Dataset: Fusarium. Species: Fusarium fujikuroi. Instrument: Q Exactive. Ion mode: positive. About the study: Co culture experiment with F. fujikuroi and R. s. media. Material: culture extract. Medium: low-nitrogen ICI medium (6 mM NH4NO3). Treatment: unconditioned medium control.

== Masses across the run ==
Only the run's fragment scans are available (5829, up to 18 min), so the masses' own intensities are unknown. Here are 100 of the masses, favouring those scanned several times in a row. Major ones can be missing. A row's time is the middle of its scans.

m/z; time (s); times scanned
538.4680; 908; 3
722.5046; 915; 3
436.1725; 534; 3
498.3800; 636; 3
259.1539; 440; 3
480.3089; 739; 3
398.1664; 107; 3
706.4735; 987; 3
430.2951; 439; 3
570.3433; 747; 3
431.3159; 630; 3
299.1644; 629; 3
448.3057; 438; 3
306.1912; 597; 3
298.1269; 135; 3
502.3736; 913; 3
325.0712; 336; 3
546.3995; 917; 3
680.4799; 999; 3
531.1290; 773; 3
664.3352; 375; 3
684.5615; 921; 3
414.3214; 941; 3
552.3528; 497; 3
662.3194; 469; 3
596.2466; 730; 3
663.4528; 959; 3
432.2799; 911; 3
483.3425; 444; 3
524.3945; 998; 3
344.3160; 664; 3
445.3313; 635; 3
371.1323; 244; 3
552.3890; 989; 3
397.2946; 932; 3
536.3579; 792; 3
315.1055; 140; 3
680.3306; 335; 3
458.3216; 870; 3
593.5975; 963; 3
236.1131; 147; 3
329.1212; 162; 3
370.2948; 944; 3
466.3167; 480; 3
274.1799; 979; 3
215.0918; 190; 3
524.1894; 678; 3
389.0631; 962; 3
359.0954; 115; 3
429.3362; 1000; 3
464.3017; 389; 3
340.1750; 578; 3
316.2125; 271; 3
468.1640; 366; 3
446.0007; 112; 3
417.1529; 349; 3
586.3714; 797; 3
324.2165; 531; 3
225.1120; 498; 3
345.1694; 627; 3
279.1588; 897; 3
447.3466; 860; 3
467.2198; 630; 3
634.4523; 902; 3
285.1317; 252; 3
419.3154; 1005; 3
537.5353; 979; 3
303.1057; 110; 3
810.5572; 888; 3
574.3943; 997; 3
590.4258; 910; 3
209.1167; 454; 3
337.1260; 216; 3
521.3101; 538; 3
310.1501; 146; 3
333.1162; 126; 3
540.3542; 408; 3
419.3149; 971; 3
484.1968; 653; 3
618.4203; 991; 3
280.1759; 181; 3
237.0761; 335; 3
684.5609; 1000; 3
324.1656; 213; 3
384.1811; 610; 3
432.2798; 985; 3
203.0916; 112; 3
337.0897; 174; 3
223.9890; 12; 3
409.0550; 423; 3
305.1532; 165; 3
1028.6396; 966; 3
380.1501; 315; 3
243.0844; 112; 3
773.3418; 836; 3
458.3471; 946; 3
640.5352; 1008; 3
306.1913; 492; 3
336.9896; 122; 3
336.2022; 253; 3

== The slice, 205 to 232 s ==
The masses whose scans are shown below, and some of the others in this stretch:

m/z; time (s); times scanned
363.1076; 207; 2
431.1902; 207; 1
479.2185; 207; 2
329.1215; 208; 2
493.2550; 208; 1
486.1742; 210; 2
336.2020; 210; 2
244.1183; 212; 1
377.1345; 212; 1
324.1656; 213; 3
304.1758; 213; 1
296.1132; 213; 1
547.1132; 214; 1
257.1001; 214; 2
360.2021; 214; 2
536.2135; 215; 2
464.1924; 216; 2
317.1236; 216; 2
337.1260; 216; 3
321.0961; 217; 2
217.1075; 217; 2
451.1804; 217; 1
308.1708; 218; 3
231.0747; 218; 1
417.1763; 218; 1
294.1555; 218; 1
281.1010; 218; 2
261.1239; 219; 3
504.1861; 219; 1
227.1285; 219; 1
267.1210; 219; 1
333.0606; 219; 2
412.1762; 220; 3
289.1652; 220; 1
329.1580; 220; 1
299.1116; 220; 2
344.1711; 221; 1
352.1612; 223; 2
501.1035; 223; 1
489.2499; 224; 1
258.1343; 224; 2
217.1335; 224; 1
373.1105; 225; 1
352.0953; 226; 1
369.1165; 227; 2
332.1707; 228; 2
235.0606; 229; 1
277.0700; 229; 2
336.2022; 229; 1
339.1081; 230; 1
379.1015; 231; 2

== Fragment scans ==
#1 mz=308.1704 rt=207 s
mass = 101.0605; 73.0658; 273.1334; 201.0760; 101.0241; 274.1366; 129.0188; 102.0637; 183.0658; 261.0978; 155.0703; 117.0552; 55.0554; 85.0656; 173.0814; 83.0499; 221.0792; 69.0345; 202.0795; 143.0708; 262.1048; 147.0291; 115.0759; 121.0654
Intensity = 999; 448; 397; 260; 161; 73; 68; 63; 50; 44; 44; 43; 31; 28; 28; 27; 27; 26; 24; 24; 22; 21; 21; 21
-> Best ion formula, uncertain: C13H26NO7+.
Annotated peaks:
  73.0658 = C4H9O+
  101.0241 = C4H5O3+
  101.0605 = C5H9O2+
  117.0552 = C5H9O3+ loss of C8H17NO4
  129.0188 = C5H5O4+
  155.0703 = C8H11O3+
  273.1334 = C13H21O6+ loss of H2O + NH3

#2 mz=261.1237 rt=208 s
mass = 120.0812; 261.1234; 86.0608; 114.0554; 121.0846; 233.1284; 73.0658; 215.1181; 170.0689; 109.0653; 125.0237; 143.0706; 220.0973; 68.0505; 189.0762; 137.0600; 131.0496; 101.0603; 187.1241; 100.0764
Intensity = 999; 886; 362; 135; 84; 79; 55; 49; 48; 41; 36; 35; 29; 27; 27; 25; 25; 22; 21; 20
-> Likely formula C14H16N2O3 ([M+H]+, ion C14H17N2O3+). Likely class: Carboxylic acids and derivatives.
Chance of each structure for C14H16N2O3 [M+H]+:
  cyclo(Phe-4-Hyp), O=C1C(Cc2ccccc2)N=C(O)C2CC(O)CN12, p=21%
  cyclo(-L-Phe-D-6-Hyp), O=C1C(Cc2ccccc2)N=C(O)C2(O)CCCN12, p=16%
  not listed, p=63%
Annotated peaks:
  73.0658 = C4H9O+ loss of C10H8N2O2
  86.0608 = C4H8NO+ loss of C10H9NO2
  109.0653 = C7H9O+ loss of C7H8N2O2
  114.0554 = C5H8NO2+ loss of C9H9NO
  120.0812 = C8H10N+ loss of C6H7NO3
  215.1181 = C13H15N2O+ loss of CH2O2
  233.1284 = C13H17N2O2+ loss of CO
  261.1234 = C14H17N2O3+ (precursor)

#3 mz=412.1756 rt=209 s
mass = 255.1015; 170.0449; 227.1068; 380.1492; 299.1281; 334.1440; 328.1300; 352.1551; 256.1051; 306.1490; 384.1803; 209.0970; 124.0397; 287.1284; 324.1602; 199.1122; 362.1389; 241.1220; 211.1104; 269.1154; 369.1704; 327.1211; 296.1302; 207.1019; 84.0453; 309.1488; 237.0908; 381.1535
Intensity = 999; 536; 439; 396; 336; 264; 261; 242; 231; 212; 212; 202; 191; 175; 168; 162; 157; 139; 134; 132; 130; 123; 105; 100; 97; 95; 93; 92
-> Reads as metal adduct ion.

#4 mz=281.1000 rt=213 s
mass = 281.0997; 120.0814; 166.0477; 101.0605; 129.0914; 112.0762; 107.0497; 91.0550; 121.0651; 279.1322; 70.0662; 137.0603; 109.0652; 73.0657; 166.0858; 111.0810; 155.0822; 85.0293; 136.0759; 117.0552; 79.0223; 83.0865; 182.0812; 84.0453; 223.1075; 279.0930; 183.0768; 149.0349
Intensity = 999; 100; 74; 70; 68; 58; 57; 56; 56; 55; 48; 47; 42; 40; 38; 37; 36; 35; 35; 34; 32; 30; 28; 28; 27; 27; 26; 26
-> Fragments with one fitting formula: 155.0822 C7H11N2O2+, 129.0914 C7H13O2+, 121.0651 C8H9O+, 120.0814 C8H10N+, 117.0552 C5H9O3+, 112.0762 C6H10NO+, 111.0810 C7H11O+, 109.0652 C7H9O+, 107.0497 C7H7O+, 101.0605 C5H9O2+, 91.0550 C7H7+, 85.0293 C4H5O2+, 84.0453 C4H6NO+, 83.0865 C6H11+, 73.0657 C4H9O+. Commonly read as 120.0814 (phenylalanine immonium), 91.0550 (benzyl or tropylium), 84.0453 (glutamate or glutamine fragment), though other structures fit. No formula scored well. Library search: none.

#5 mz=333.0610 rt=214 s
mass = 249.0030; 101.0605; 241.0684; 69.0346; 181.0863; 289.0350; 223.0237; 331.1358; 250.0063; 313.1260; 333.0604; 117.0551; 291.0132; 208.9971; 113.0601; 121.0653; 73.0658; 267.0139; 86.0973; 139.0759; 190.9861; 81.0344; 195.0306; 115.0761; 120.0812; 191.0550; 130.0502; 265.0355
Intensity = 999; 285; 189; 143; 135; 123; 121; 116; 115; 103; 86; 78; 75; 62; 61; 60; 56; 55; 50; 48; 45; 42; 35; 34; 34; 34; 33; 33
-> Formula only (level 4): ion C16H13O8+; adduct uncertain.
Annotated peaks:
  69.0346 = C4H5O+
  81.0344 = C5H5O+
  121.0653 = C8H9O+
  223.0237 = C10H7O6+ loss of C6H6O2
  267.0139 = C11H7O8+ loss of C5H6
  289.0350 = C14H9O7+ loss of C2H4O
  291.0132 = C13H7O8+ loss of C3H6
  333.0604 = C16H13O8+ (precursor)

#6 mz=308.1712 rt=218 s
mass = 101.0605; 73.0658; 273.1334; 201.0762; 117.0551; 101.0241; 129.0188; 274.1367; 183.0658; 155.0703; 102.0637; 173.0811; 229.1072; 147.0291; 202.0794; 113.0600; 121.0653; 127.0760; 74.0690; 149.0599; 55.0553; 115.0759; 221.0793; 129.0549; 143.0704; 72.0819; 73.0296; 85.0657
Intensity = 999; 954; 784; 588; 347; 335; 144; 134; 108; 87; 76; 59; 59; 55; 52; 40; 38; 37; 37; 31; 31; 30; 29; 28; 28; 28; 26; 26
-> Best ion formula, uncertain: C13H26NO7+.
Annotated peaks:
  73.0658 = C4H9O+
  101.0241 = C4H5O3+
  101.0605 = C5H9O2+
  113.0600 = C6H9O2+ loss of C7H17NO5
  117.0551 = C5H9O3+ loss of C8H17NO4
  129.0188 = C5H5O4+
  147.0291 = C5H7O5+ loss of C8H19NO2
  155.0703 = C8H11O3+
  173.0811 = C8H13O4+ loss of C5H13NO3
  229.1072 = C11H17O5+
  273.1334 = C13H21O6+ loss of H2O + NH3

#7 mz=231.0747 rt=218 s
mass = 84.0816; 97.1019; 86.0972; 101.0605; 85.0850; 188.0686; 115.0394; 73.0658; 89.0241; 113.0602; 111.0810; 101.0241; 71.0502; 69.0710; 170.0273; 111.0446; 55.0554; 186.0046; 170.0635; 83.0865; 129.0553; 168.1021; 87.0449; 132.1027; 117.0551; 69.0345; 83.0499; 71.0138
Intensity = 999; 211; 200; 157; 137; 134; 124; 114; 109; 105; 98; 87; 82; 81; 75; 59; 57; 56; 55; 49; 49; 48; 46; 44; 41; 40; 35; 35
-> Tentatively N-carbamoylphenylalanine, NC(=O)NC(Cc1ccccc1)C(=O)O (C10H12N2O3, [M+Na]+). This ion alone may not settle the call.
Annotated peaks:
  55.0554 = C4H7+ loss of C6H5N2NaO3
  69.0345 = C4H5O+ loss of C6H7N2NaO2
  69.0710 = C5H9+ loss of C5H3N2NaO3
  71.0502 = C4H7O+ loss of C6H5N2NaO2
  73.0658 = C4H9O+ loss of C6H3N2NaO2
  83.0865 = C6H11+ loss of C4HN2NaO3
  84.0816 = C5H10N+ loss of C5H2NNaO3
  87.0449 = C4H7O2+ loss of C6H5N2NaO
  89.0241 = C3H5O3+ loss of C7H7N2Na
  101.0241 = C4H5O3+ loss of C6H7N2Na
  101.0605 = C5H9O2+ loss of C5H3N2NaO
  111.0446 = C6H7O2+ loss of C4H5N2NaO
  111.0810 = C7H11O+ loss of C3HN2NaO2
  113.0602 = C6H9O2+ loss of C4H3N2NaO
  115.0394 = C5H7O3+ loss of C5H5N2Na
  117.0551 = C5H9O3+ loss of C5H3N2Na
  129.0553 = C6H9O3+ loss of C4H3N2Na
  188.0686 = C9H11NNaO2+ loss of HNCO

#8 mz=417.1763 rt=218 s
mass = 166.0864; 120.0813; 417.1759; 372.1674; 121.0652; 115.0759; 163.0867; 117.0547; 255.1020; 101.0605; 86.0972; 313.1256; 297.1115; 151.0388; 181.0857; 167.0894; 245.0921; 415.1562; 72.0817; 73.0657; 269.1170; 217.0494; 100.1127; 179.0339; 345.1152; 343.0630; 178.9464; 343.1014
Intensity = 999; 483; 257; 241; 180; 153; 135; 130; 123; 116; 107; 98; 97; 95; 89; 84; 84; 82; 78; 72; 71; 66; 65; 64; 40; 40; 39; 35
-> Best ion formula, uncertain: C20H25N4O6+.
Annotated peaks:
  72.0817 = C4H10N+
  73.0657 = C4H9O+
  86.0972 = C5H12N+
  100.1127 = C6H14N+
  101.0605 = C5H9O2+
  115.0759 = C6H11O2+
  117.0547 = C5H9O3+
  120.0813 = C8H10N+
  121.0652 = C8H9O+
  151.0388 = C8H7O3+
  163.0867 = C9H11N2O+
  166.0864 = C9H12NO2+
  179.0339 = C9H7O4+
  181.0857 = C10H13O3+
  217.0494 = C12H9O4+
  245.0921 = C13H13N2O3+ loss of C7H12N2O3
  255.1020 = C16H15O3+ loss of C4H10N4O3
  417.1759 = C20H25N4O6+ (precursor)

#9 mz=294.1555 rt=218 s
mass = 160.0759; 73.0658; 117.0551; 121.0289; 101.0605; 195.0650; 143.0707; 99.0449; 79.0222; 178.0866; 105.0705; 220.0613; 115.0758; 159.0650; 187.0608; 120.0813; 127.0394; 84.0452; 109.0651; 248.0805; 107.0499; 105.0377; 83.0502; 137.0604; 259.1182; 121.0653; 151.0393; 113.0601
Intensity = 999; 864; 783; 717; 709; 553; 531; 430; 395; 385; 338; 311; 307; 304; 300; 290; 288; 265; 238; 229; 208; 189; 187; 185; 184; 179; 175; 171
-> Neutral losses: H2O + NH3 to 259.1182. Tentative formulas, best first: C12H24NO7+ 0.53. If C12H24NO7+: assigned ions: 259.1182 C12H19O6+, 195.0650 C10H11O4+, 178.0866 C10H12NO2+, 160.0759 C10H10NO+, 159.0650 C7H11O4+, 151.0393 C8H7O3+, 143.0707 C7H11O3+, 137.0604 C8H9O2+, 127.0394 C6H7O3+, 121.0653 C8H9O+, 121.0289 C7H5O2+, 117.0551 C5H9O3+, 115.0758 C6H11O2+, 113.0601 C6H9O2+, 109.0651 C7H9O+, 107.0499 C7H7O+, 105.0705 C8H9+, 101.0605 C5H9O2+, 99.0449 C5H7O2+, 83.0502 C5H7O+, 73.0658 C4H9O+. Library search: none.

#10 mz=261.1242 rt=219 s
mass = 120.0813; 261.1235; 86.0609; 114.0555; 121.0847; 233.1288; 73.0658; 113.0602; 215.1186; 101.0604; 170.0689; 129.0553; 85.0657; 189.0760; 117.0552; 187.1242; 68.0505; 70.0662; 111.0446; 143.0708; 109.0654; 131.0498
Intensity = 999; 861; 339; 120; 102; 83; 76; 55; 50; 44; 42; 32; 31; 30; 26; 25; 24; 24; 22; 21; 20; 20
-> Likely formula C14H16N2O3 ([M+H]+, ion C14H17N2O3+).
Chance of each structure for C14H16N2O3 [M+H]+:
  cyclo(Phe-4-Hyp), O=C1C(Cc2ccccc2)N=C(O)C2CC(O)CN12, p=21%
  cyclo(-L-Phe-D-6-Hyp), O=C1C(Cc2ccccc2)N=C(O)C2(O)CCCN12, p=16%
  not listed, p=63%
Annotated peaks:
  73.0658 = C4H9O+ loss of C10H8N2O2
  86.0609 = C4H8NO+ loss of C10H9NO2
  101.0604 = C5H9O2+ loss of C9H8N2O
  113.0602 = C6H9O2+ loss of C8H8N2O
  114.0555 = C5H8NO2+ loss of C9H9NO
  120.0813 = C8H10N+ loss of C6H7NO3
  215.1186 = C13H15N2O+ loss of CH2O2
  233.1288 = C13H17N2O2+ loss of CO
  261.1235 = C14H17N2O3+ (precursor)

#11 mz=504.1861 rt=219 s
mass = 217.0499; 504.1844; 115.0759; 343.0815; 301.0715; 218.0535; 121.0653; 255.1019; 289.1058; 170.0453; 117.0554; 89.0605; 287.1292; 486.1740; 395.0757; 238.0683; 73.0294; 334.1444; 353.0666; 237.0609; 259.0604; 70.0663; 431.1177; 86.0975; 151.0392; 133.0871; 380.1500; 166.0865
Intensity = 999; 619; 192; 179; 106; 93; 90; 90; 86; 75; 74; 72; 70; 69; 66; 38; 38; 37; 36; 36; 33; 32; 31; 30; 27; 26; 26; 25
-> Fragments with one fitting formula: 121.0653 C8H9O+, 117.0554 C5H9O3+, 115.0759 C6H11O2+, 89.0605 C4H9O2+. No formula scored well. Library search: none.

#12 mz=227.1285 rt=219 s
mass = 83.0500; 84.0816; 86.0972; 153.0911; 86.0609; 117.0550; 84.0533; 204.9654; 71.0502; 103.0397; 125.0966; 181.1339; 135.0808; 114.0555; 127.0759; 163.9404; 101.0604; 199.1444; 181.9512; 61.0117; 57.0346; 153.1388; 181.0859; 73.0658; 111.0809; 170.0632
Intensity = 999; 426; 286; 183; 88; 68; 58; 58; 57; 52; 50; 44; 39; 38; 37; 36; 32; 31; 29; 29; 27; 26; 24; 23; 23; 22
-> Fragments with one fitting formula: 117.0550 C5H9O3+, 103.0397 C4H7O3+, 86.0972 C5H12N+, 84.0816 C5H10N+, 83.0500 C5H7O+, 71.0502 C4H7O+. Commonly read as 86.0972 (leucine or isoleucine immonium), 84.0816 (lysine or pipecolate immonium), though other structures fit. No formula scored well. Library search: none.

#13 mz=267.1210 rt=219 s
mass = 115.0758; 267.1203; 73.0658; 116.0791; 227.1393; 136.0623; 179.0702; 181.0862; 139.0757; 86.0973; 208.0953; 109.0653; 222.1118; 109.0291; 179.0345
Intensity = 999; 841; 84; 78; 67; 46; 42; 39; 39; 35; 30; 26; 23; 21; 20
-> Fragments with one fitting formula: 115.0758 C6H11O2+, 73.0658 C4H9O+. No formula scored well. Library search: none.

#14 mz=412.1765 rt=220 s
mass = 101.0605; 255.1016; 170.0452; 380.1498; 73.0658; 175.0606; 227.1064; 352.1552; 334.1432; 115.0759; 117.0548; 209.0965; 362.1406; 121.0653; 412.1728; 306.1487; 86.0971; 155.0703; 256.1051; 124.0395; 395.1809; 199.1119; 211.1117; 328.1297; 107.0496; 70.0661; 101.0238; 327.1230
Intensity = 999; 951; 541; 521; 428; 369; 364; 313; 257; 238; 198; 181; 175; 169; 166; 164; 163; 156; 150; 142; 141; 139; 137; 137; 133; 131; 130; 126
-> Best ion formula, uncertain: C23H26NO6+. This ion alone may not settle the call.
Annotated peaks:
  70.0661 = C4H8N+
  73.0658 = C4H9O+
  86.0971 = C5H12N+
  101.0238 = C4H5O3+
  101.0605 = C5H9O2+
  107.0496 = C7H7O+
  115.0759 = C6H11O2+
  117.0548 = C5H9O3+
  121.0653 = C8H9O+
  124.0395 = C6H6NO2+
  155.0703 = C8H11O3+
  170.0452 = C7H8NO4+
  175.0606 = C7H11O5+
  199.1119 = C14H15O+
  209.0965 = C15H13O+
  211.1117 = C15H15O+
  227.1064 = C15H15O2+ loss of C8H11NO4
  255.1016 = C16H15O3+ loss of C7H11NO3
  306.1487 = C20H20NO2+ loss of C3H6O4
  327.1230 = C19H19O5+ loss of C4H7NO
  334.1432 = C21H20NO3+ loss of C2H6O3
  352.1552 = C21H22NO4+ loss of C2H4O2
  362.1406 = C22H20NO4+
  380.1498 = C22H22NO5+ loss of CH4O
  412.1728 = C23H26NO6+ (precursor)

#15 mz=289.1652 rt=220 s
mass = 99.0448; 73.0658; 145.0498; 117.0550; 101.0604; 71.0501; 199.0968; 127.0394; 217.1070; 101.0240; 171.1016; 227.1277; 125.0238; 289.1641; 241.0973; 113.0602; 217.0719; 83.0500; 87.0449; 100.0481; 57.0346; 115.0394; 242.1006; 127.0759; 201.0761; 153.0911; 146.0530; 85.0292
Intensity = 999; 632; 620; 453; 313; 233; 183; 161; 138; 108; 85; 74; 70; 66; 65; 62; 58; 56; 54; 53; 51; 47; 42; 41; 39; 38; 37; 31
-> Best ion formula, uncertain: C14H25O6+.
Annotated peaks:
  57.0346 = C3H5O+
  71.0501 = C4H7O+
  73.0658 = C4H9O+
  83.0500 = C5H7O+
  87.0449 = C4H7O2+
  99.0448 = C5H7O2+ loss of C9H18O4
  101.0240 = C4H5O3+ loss of C10H20O3
  101.0604 = C5H9O2+ loss of C9H16O4
  113.0602 = C6H9O2+ loss of C8H16O4
  115.0394 = C5H7O3+ loss of C9H18O3
  117.0550 = C5H9O3+ loss of C9H16O3
  125.0238 = C6H5O3+
  127.0394 = C6H7O3+ loss of C8H18O3
  127.0759 = C7H11O2+ loss of C7H14O4
  145.0498 = C6H9O4+ loss of C8H16O2
  171.1016 = C9H15O3+ loss of C5H10O3
  199.0968 = C10H15O4+ loss of C4H10O2
  217.0719 = C9H13O6+ loss of C5H12
  217.1070 = C10H17O5+ loss of C4H8O
  227.1277 = C12H19O4+ loss of C2H6O2
  289.1641 = C14H25O6+ (precursor)

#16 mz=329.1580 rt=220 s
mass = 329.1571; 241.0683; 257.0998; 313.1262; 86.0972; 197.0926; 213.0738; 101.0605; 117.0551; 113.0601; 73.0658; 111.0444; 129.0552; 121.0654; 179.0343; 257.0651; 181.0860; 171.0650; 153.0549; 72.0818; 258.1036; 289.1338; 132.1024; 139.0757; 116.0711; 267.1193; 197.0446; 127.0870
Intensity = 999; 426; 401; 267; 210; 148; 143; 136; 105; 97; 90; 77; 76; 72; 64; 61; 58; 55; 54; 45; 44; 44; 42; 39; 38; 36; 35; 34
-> Fragments with one fitting formula: 132.1024 C6H14NO2+, 129.0552 C6H9O3+, 127.0870 C6H11N2O+, 121.0654 C8H9O+, 117.0551 C5H9O3+, 116.0711 C5H10NO2+, 113.0601 C6H9O2+, 111.0444 C6H7O2+, 101.0605 C5H9O2+, 86.0972 C5H12N+, 73.0658 C4H9O+. Commonly read as 86.0972 (leucine or isoleucine immonium), though other structures fit. No formula scored well. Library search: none.

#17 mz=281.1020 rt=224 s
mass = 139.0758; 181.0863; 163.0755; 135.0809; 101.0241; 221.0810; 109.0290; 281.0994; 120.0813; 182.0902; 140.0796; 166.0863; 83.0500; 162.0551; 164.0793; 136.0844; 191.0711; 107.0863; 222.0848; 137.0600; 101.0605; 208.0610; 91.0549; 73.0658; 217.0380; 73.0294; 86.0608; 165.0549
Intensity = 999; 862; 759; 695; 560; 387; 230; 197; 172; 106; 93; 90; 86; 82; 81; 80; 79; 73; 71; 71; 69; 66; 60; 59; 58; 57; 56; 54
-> Neutral losses: C2H4O2 to 221.0810. Tentative formulas, best first: C14H17O6+ 0.87. The first would be C14H16O6 as [M+H]+. If C14H17O6+: peaks explained: 221.0810 C12H13O4+, 191.0711 C11H11O3+, 181.0863 C10H13O3+, 165.0549 C9H9O3+, 163.0755 C10H11O2+, 139.0758 C8H11O2+, 137.0600 C8H9O2+, 135.0809 C9H11O+, 109.0290 C6H5O2+, 107.0863 C8H11+, 101.0605 C5H9O2+, 101.0241 C4H5O3+, 91.0549 C7H7+, 83.0500 C5H7O+, 73.0658 C4H9O+, 73.0294 C3H5O2+. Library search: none.

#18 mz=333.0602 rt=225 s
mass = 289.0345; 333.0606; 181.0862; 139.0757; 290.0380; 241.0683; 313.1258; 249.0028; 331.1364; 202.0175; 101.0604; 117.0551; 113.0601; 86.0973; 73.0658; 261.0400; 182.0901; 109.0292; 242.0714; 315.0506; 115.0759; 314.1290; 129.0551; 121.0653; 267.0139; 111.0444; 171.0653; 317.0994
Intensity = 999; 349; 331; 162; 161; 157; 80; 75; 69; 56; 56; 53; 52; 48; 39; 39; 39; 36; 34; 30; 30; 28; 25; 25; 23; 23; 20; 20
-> Best ion formula, uncertain: C16H13O8+.
Annotated peaks:
  289.0345 = C14H9O7+ loss of C2H4O
  333.0606 = C16H13O8+ (precursor)

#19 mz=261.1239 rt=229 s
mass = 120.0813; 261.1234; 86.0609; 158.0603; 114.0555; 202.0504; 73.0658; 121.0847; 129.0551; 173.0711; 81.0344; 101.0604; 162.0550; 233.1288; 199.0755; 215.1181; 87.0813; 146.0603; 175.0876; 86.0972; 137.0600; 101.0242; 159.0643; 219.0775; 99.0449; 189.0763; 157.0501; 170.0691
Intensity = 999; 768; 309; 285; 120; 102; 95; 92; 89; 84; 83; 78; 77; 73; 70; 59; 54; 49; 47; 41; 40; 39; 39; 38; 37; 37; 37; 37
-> Likely formula C14H16N2O3 ([M+H]+, ion C14H17N2O3+).
Chance of each structure for C14H16N2O3 [M+H]+:
  cyclo(Phe-4-Hyp), O=C1C(Cc2ccccc2)N=C(O)C2CC(O)CN12, p=20%
  cyclo(-L-Phe-D-6-Hyp), O=C1C(Cc2ccccc2)N=C(O)C2(O)CCCN12, p=16%
  not listed, p=64%
Annotated peaks:
  73.0658 = C4H9O+ loss of C10H8N2O2
  81.0344 = C5H5O+ loss of C9H12N2O2
  86.0609 = C4H8NO+ loss of C10H9NO2
  86.0972 = C5H12N+ loss of C9H5NO3
  87.0813 = C5H11O+ loss of C9H6N2O2
  101.0604 = C5H9O2+ loss of C9H8N2O
  114.0555 = C5H8NO2+ loss of C9H9NO
  120.0813 = C8H10N+ loss of C6H7NO3
  129.0551 = C6H9O3+ loss of C8H8N2
  146.0603 = C9H8NO+ loss of C5H9NO2
  158.0603 = C10H8NO+ loss of C4H9NO2
  162.0550 = C9H8NO2+ loss of C5H9NO
  173.0711 = C10H9N2O+ loss of C4H8O2
  175.0876 = C10H11N2O+ loss of C4H6O2
  199.0755 = C13H11O2+ loss of CH6N2O
  202.0504 = C11H8NO3+ loss of C3H9N
  215.1181 = C13H15N2O+ loss of CH2O2
  233.1288 = C13H17N2O2+ loss of CO
  261.1234 = C14H17N2O3+ (precursor)

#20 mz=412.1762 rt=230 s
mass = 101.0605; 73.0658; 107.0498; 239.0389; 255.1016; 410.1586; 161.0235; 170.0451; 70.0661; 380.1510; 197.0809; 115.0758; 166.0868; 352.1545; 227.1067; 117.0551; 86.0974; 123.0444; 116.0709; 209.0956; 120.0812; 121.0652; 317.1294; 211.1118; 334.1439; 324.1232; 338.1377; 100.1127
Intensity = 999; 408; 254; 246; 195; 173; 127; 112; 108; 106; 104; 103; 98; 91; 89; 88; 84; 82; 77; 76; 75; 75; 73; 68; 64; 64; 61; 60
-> Neutral losses: CH4O to 380.1510. Fragments with one fitting formula: 123.0444 C7H7O2+, 121.0652 C8H9O+, 120.0812 C8H10N+, 117.0551 C5H9O3+, 116.0709 C5H10NO2+, 115.0758 C6H11O2+, 107.0498 C7H7O+, 101.0605 C5H9O2+, 100.1127 C6H14N+, 86.0974 C5H12N+, 70.0661 C4H8N+. No formula scored well. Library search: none.

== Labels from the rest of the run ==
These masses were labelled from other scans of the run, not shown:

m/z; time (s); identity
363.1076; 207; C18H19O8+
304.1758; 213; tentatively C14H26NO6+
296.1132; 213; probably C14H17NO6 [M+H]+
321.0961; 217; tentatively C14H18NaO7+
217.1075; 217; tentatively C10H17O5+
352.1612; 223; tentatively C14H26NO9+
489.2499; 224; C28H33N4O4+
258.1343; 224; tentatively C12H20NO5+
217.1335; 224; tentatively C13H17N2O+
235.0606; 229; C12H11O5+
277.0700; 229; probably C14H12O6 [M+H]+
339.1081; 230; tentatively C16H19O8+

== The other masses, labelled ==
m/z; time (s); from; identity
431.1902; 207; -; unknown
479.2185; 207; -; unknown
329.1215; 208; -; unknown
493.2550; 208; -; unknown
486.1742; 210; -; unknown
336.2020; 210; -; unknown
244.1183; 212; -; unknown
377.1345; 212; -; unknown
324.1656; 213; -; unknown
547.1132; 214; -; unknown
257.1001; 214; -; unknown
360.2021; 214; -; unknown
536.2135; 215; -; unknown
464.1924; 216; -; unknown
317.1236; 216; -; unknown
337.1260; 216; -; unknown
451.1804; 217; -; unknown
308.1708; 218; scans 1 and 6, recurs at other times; tentatively C13H26NO7+ (perhaps background, or a peak's tail)
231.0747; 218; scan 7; tentatively N-carbamoylphenylalanine, C10H12N2O3 [M+Na]+
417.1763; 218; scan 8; tentatively C20H25N4O6+
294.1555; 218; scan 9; unknown
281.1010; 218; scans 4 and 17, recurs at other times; unknown (perhaps background, or a peak's tail)
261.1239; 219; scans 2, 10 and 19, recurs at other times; probably C14H16N2O3 [M+H]+ (perhaps background, or a peak's tail)
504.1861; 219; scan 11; unknown
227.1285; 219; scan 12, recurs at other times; unknown (perhaps background, or a peak's tail)
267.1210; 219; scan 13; unknown
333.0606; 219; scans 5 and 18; C16H13O8+
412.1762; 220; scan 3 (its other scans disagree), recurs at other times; probably a metal adduct ion (perhaps background, or a peak's tail)
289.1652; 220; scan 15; tentatively C14H25O6+
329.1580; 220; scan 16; unknown
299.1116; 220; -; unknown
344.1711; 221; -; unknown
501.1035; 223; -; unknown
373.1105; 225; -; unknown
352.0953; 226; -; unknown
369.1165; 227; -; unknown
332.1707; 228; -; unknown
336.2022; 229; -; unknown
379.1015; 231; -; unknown